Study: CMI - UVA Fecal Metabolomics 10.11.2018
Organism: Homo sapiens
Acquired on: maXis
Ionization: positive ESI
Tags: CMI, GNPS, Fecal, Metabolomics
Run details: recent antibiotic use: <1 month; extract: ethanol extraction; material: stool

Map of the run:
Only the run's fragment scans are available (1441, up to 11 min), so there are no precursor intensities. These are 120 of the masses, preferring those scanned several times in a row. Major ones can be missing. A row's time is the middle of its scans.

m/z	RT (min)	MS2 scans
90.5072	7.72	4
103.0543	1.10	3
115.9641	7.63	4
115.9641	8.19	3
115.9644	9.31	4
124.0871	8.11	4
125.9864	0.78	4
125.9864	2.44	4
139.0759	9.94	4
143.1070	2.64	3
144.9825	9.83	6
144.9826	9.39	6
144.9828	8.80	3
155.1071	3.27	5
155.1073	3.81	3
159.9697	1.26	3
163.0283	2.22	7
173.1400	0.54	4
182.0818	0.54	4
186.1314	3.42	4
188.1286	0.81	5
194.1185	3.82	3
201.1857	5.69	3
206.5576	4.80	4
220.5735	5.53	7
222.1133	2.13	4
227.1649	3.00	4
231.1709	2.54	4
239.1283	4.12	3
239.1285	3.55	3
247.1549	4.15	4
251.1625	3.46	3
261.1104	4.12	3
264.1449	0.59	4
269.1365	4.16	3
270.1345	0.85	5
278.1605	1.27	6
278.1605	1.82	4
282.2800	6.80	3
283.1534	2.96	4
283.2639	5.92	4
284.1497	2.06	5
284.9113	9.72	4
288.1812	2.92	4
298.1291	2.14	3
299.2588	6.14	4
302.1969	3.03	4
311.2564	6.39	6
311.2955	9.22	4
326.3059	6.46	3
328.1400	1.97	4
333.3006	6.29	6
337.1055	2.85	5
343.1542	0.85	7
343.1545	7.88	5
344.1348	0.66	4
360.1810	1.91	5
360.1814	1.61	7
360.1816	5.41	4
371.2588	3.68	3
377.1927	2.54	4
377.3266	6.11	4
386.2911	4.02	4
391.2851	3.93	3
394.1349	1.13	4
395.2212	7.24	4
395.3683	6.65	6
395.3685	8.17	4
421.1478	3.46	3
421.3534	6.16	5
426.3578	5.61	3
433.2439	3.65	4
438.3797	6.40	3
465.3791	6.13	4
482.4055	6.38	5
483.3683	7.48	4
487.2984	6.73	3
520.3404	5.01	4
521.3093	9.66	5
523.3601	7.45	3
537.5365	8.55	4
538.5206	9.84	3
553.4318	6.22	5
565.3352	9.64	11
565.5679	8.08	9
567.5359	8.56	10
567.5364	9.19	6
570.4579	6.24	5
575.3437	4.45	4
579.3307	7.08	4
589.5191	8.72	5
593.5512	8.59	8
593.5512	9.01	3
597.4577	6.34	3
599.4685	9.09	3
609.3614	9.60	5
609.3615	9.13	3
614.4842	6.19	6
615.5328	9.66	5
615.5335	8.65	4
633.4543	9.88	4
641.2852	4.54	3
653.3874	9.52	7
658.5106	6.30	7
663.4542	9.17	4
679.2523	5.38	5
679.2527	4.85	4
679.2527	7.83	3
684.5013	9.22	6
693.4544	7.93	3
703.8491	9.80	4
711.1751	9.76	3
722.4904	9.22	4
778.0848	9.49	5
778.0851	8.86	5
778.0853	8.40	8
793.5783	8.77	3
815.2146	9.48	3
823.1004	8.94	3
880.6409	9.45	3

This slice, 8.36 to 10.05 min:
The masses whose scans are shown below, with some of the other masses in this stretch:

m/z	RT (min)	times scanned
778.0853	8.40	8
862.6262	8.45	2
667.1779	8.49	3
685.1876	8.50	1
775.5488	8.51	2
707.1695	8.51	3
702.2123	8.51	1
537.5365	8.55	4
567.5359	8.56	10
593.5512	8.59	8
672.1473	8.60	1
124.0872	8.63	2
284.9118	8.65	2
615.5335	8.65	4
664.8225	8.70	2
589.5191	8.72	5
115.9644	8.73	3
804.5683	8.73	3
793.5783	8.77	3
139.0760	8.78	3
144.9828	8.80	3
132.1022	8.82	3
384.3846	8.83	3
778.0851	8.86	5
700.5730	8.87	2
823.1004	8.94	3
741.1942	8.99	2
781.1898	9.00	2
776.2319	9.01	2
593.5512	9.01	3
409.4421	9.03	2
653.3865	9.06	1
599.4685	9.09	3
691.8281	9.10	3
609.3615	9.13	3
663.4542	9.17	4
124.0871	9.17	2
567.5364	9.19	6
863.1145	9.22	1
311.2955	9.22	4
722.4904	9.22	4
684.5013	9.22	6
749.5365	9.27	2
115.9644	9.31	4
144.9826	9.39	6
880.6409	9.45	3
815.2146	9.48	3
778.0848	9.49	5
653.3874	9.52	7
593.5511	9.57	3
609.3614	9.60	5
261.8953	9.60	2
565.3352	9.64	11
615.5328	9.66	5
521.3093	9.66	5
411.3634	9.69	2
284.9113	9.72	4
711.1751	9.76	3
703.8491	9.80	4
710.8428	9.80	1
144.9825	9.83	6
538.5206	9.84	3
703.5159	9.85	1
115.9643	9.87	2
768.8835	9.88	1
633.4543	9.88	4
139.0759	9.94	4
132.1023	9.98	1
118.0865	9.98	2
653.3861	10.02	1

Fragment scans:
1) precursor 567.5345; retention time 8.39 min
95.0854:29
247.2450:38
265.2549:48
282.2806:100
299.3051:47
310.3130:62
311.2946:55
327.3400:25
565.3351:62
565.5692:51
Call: Tentative composition C36H71O4+. Some main peaks are unassigned, so the spectrum may be mixed.

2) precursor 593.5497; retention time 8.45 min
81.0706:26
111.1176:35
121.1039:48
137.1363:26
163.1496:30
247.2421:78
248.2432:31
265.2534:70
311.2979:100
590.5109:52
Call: Tentative composition C38H73O4+. Some main peaks are unassigned, so the spectrum may be mixed.

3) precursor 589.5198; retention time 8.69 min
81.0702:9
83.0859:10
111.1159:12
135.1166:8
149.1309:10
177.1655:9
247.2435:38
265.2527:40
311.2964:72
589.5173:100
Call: Likely formula C36H70O4 ([M+Na]+, ion C36H70NaO4+). Class: Fatty Acyls.
Fragment ions:
- 81.0702: C6H9+
- 83.0859: C6H11+
- 135.1166: C10H15+
- 247.2435: C18H31+
- 265.2527: C18H33O+
- 589.5173: precursor

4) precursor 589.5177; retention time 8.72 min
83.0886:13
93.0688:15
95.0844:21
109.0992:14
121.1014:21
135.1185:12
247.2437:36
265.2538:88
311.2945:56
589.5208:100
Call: Likely formula C36H70O4 ([M+Na]+, ion C36H70NaO4+). Class: Fatty Acyls.
Fragment ions:
- 121.1014: C9H13+
- 265.2538: C18H33O+
- 311.2945: C20H39O2+
- 589.5208: precursor

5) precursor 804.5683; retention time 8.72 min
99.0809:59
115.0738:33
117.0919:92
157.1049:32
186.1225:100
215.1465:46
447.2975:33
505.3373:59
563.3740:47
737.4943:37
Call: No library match. No confident formula. Fragments with one fitting formula: 99.0809 C6H11O+.

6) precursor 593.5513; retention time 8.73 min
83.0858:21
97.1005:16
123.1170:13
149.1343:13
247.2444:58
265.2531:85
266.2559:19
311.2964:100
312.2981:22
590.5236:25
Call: Composition C38H73O4+; not identified further.

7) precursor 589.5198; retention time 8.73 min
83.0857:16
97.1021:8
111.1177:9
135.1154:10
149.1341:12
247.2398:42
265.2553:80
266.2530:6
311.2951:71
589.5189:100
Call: Likely formula C36H70O4 ([M+Na]+, ion C36H70NaO4+). Class: Fatty Acyls.
Fragment ions:
- 83.0857: C6H11+
- 97.1021: C7H13+
- 111.1177: C8H15+
- 311.2951: C20H39O2+
- 589.5189: precursor

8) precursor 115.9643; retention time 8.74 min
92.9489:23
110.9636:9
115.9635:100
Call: Reads as inorganic or metal-containing ion.

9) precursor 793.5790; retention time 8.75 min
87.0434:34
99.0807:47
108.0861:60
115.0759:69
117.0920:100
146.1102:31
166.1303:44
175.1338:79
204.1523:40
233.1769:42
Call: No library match. No confident formula. Fragments with one fitting formula: 115.0759 C6H11O2+, 99.0807 C6H11O+.

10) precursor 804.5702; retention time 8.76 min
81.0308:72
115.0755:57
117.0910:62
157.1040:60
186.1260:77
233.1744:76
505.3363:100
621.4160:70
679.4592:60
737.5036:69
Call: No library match. No confident formula. Fragments with one fitting formula: 117.0910 C6H13O2+, 115.0755 C6H11O2+.

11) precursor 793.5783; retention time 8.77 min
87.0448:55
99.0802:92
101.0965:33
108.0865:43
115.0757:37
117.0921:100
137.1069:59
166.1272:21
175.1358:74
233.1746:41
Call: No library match. No confident formula. Fragments with one fitting formula: 115.0757 C6H11O2+, 101.0965 C6H13O+, 87.0448 C4H7O2+.

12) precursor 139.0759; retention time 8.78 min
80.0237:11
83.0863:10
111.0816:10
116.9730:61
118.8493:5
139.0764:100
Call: Composition C8H11O2+; not identified further. A better scan would help confirm this.

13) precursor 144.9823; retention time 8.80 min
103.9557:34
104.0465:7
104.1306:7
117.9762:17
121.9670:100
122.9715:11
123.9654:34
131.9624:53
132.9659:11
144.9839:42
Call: Reads as inorganic or metal-containing ion.

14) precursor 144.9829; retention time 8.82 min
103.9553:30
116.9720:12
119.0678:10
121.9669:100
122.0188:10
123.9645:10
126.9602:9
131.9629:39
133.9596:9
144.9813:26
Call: Reads as inorganic or metal-containing ion.

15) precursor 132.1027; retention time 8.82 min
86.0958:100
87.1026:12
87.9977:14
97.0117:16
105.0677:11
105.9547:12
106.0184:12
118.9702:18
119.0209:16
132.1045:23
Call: Composition C6H14NO2+; not identified further. A better scan would help confirm this.

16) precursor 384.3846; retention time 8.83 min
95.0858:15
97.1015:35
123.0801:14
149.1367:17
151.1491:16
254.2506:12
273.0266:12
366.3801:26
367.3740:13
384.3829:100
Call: Tentative composition C24H50NO2+.

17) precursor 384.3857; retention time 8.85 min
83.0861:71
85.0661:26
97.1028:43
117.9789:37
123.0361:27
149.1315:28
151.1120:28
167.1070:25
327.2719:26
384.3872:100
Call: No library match. No confident formula. Fragments with one fitting formula: 151.1120 C10H15O+, 83.0861 C6H11+.

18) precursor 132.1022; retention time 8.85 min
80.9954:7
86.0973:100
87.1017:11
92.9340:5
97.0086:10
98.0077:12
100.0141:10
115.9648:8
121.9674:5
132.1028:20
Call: Tentatively Leucine, CC(C)CC(N)C(=O)O or a related isomer (C6H13NO2, [M+H]+). Class: Carboxylic acids and derivatives.
Fragment ions:
- 86.0973: C5H12N+ loss of CH2O2
- 132.1028: precursor

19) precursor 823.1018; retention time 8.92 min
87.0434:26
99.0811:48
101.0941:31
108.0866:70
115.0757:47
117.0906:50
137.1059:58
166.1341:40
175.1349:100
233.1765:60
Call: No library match. No confident formula. Fragments with one fitting formula: 166.1341 C9H16N3+, 115.0757 C6H11O2+, 99.0811 C6H11O+.

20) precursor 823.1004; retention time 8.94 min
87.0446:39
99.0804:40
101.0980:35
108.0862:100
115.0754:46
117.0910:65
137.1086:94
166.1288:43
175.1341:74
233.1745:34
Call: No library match. No confident formula. Fragments with one fitting formula: 117.0910 C6H13O2+, 115.0754 C6H11O2+, 99.0804 C6H11O+, 87.0446 C4H7O2+.

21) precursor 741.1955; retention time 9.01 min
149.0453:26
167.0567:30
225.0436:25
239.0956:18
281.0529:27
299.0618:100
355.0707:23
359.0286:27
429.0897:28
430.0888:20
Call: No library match. No confident formula. Fragments with one fitting formula: 167.0567 C6H7N4O2+.

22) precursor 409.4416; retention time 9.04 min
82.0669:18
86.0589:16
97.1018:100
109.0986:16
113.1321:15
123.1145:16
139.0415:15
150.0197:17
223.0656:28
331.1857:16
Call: A weak lead: FOH 28:1, C28H56O, [M+H]+. Some main peaks are unassigned, so the spectrum may be mixed.

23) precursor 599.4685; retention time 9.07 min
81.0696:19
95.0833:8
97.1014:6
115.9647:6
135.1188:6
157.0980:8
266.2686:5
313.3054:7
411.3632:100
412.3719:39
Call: Tentative composition C38H63O5+.
Fragment ions:
- 81.0696: C6H9+
- 97.1014: C7H13+
- 411.3632: C29H47O+
- 412.3719: C29H48O+•

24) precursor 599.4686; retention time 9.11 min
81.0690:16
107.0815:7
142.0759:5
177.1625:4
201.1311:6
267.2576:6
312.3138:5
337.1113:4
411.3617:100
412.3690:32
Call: Tentative composition C38H63O5+.
Fragment ions:
- 411.3617: C29H47O+

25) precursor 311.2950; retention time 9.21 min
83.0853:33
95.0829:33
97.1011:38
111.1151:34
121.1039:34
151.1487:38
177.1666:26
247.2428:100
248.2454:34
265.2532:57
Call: Likely formula C20H38O2 ([M+H]+, ion C20H39O2+).

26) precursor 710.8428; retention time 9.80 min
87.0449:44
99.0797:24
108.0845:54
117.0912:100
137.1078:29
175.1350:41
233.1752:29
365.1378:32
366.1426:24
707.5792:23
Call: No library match. No confident formula. Fragments with one fitting formula: 137.1078 C8H13N2+, 117.0912 C6H13O2+.

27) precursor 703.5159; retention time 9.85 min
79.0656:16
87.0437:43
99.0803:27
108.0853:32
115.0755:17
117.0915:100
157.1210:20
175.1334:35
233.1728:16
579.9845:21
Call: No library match. No confident formula. Fragments with one fitting formula: 117.0915 C6H13O2+, 115.0755 C6H11O2+, 99.0803 C6H11O+, 87.0437 C4H7O2+.

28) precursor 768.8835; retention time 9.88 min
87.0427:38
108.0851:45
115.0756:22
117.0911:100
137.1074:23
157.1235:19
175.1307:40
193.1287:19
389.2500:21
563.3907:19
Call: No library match. No confident formula. Fragments with one fitting formula: 137.1074 C8H13N2+, 117.0911 C6H13O2+, 115.0756 C6H11O2+.

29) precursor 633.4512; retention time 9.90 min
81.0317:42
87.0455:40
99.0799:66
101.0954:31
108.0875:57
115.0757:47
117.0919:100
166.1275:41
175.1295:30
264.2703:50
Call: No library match. No confident formula. Fragments with one fitting formula: 117.0919 C6H13O2+, 115.0757 C6H11O2+.

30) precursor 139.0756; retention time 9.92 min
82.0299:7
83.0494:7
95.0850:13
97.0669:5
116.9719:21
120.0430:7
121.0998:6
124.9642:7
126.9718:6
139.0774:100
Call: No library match. No confident formula. Precursor loses CO2 to 95.0850. Fragments with one fitting formula: 83.0494 C5H7O+.

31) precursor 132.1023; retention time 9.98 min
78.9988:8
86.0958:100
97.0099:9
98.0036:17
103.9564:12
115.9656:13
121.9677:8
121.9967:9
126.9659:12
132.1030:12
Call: Likely formula C6H13NO2 ([M+H]+, ion C6H14NO2+). Class: Carboxylic acids and derivatives. A better scan would help confirm this.
Structure candidates for C6H13NO2 [M+H]+, most likely first:
- Leucine, CC(C)CC(N)C(=O)O 11%
- Isoleucine, CCC(C)C(N)C(=O)O 4%
- none of these 85%
Fragment ions:
- 86.0958: C5H12N+ loss of CH2O2
- 132.1030: precursor

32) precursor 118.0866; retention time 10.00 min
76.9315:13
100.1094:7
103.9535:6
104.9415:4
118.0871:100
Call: Composition C5H12NO2+; not identified further.

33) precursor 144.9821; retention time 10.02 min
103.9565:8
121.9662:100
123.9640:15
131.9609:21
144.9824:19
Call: Reads as inorganic or metal-containing ion.

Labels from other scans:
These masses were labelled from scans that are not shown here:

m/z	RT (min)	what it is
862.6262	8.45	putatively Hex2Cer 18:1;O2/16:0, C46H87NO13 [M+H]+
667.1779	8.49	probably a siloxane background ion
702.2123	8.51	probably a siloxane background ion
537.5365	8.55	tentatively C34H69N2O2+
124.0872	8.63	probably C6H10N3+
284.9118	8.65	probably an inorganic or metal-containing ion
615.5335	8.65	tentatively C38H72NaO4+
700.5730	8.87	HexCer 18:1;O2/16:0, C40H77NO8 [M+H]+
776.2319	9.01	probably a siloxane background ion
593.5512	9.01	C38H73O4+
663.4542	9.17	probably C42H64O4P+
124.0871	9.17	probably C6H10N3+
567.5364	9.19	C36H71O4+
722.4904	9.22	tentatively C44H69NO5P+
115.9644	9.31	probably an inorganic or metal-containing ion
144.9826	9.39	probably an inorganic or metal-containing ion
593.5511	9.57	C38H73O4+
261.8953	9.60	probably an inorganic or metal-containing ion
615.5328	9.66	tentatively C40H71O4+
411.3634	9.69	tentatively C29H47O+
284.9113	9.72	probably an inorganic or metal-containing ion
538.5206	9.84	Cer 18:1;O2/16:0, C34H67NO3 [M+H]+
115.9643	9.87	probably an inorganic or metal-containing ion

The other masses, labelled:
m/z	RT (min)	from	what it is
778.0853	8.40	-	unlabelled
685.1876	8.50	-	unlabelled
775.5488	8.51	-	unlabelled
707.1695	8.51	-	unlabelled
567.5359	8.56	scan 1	tentatively C36H71O4+ (the spectrum may be mixed)
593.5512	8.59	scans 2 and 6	tentatively C38H73O4+ (the spectrum may be mixed)
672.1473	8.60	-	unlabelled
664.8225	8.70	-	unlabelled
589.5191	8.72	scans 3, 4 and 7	probably C36H70O4 [M+Na]+
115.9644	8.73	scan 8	probably an inorganic or metal-containing ion
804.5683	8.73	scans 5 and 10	unlabelled
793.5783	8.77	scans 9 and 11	unlabelled
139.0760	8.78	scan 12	probably C8H11O2+
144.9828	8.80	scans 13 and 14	probably an inorganic or metal-containing ion
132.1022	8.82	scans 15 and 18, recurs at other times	tentatively Leucine or an isomer, C6H13NO2 [M+H]+ (perhaps background, or a peak's tail)
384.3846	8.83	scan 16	tentatively C24H50NO2+
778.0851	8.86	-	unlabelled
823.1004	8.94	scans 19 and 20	unlabelled
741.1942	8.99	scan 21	unlabelled
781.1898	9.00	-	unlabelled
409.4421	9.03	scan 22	tentatively FOH 28:1, C28H56O [M+H]+ (the spectrum may be mixed)
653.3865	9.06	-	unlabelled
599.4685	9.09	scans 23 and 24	tentatively C38H63O5+
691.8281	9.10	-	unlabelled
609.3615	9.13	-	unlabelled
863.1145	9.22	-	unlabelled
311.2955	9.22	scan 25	probably C20H38O2 [M+H]+
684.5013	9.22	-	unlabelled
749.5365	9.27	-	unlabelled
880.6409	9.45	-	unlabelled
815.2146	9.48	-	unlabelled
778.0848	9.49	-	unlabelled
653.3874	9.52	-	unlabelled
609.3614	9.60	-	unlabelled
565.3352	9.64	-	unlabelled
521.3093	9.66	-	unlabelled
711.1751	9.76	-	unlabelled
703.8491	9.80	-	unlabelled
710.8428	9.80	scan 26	unlabelled
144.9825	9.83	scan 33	probably an inorganic or metal-containing ion
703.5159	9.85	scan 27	unlabelled
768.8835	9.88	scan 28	unlabelled
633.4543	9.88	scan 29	unlabelled
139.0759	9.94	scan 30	unlabelled
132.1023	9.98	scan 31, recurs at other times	probably C6H13NO2 [M+H]+ (perhaps background, or a peak's tail)
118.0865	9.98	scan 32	probably C5H12NO2+
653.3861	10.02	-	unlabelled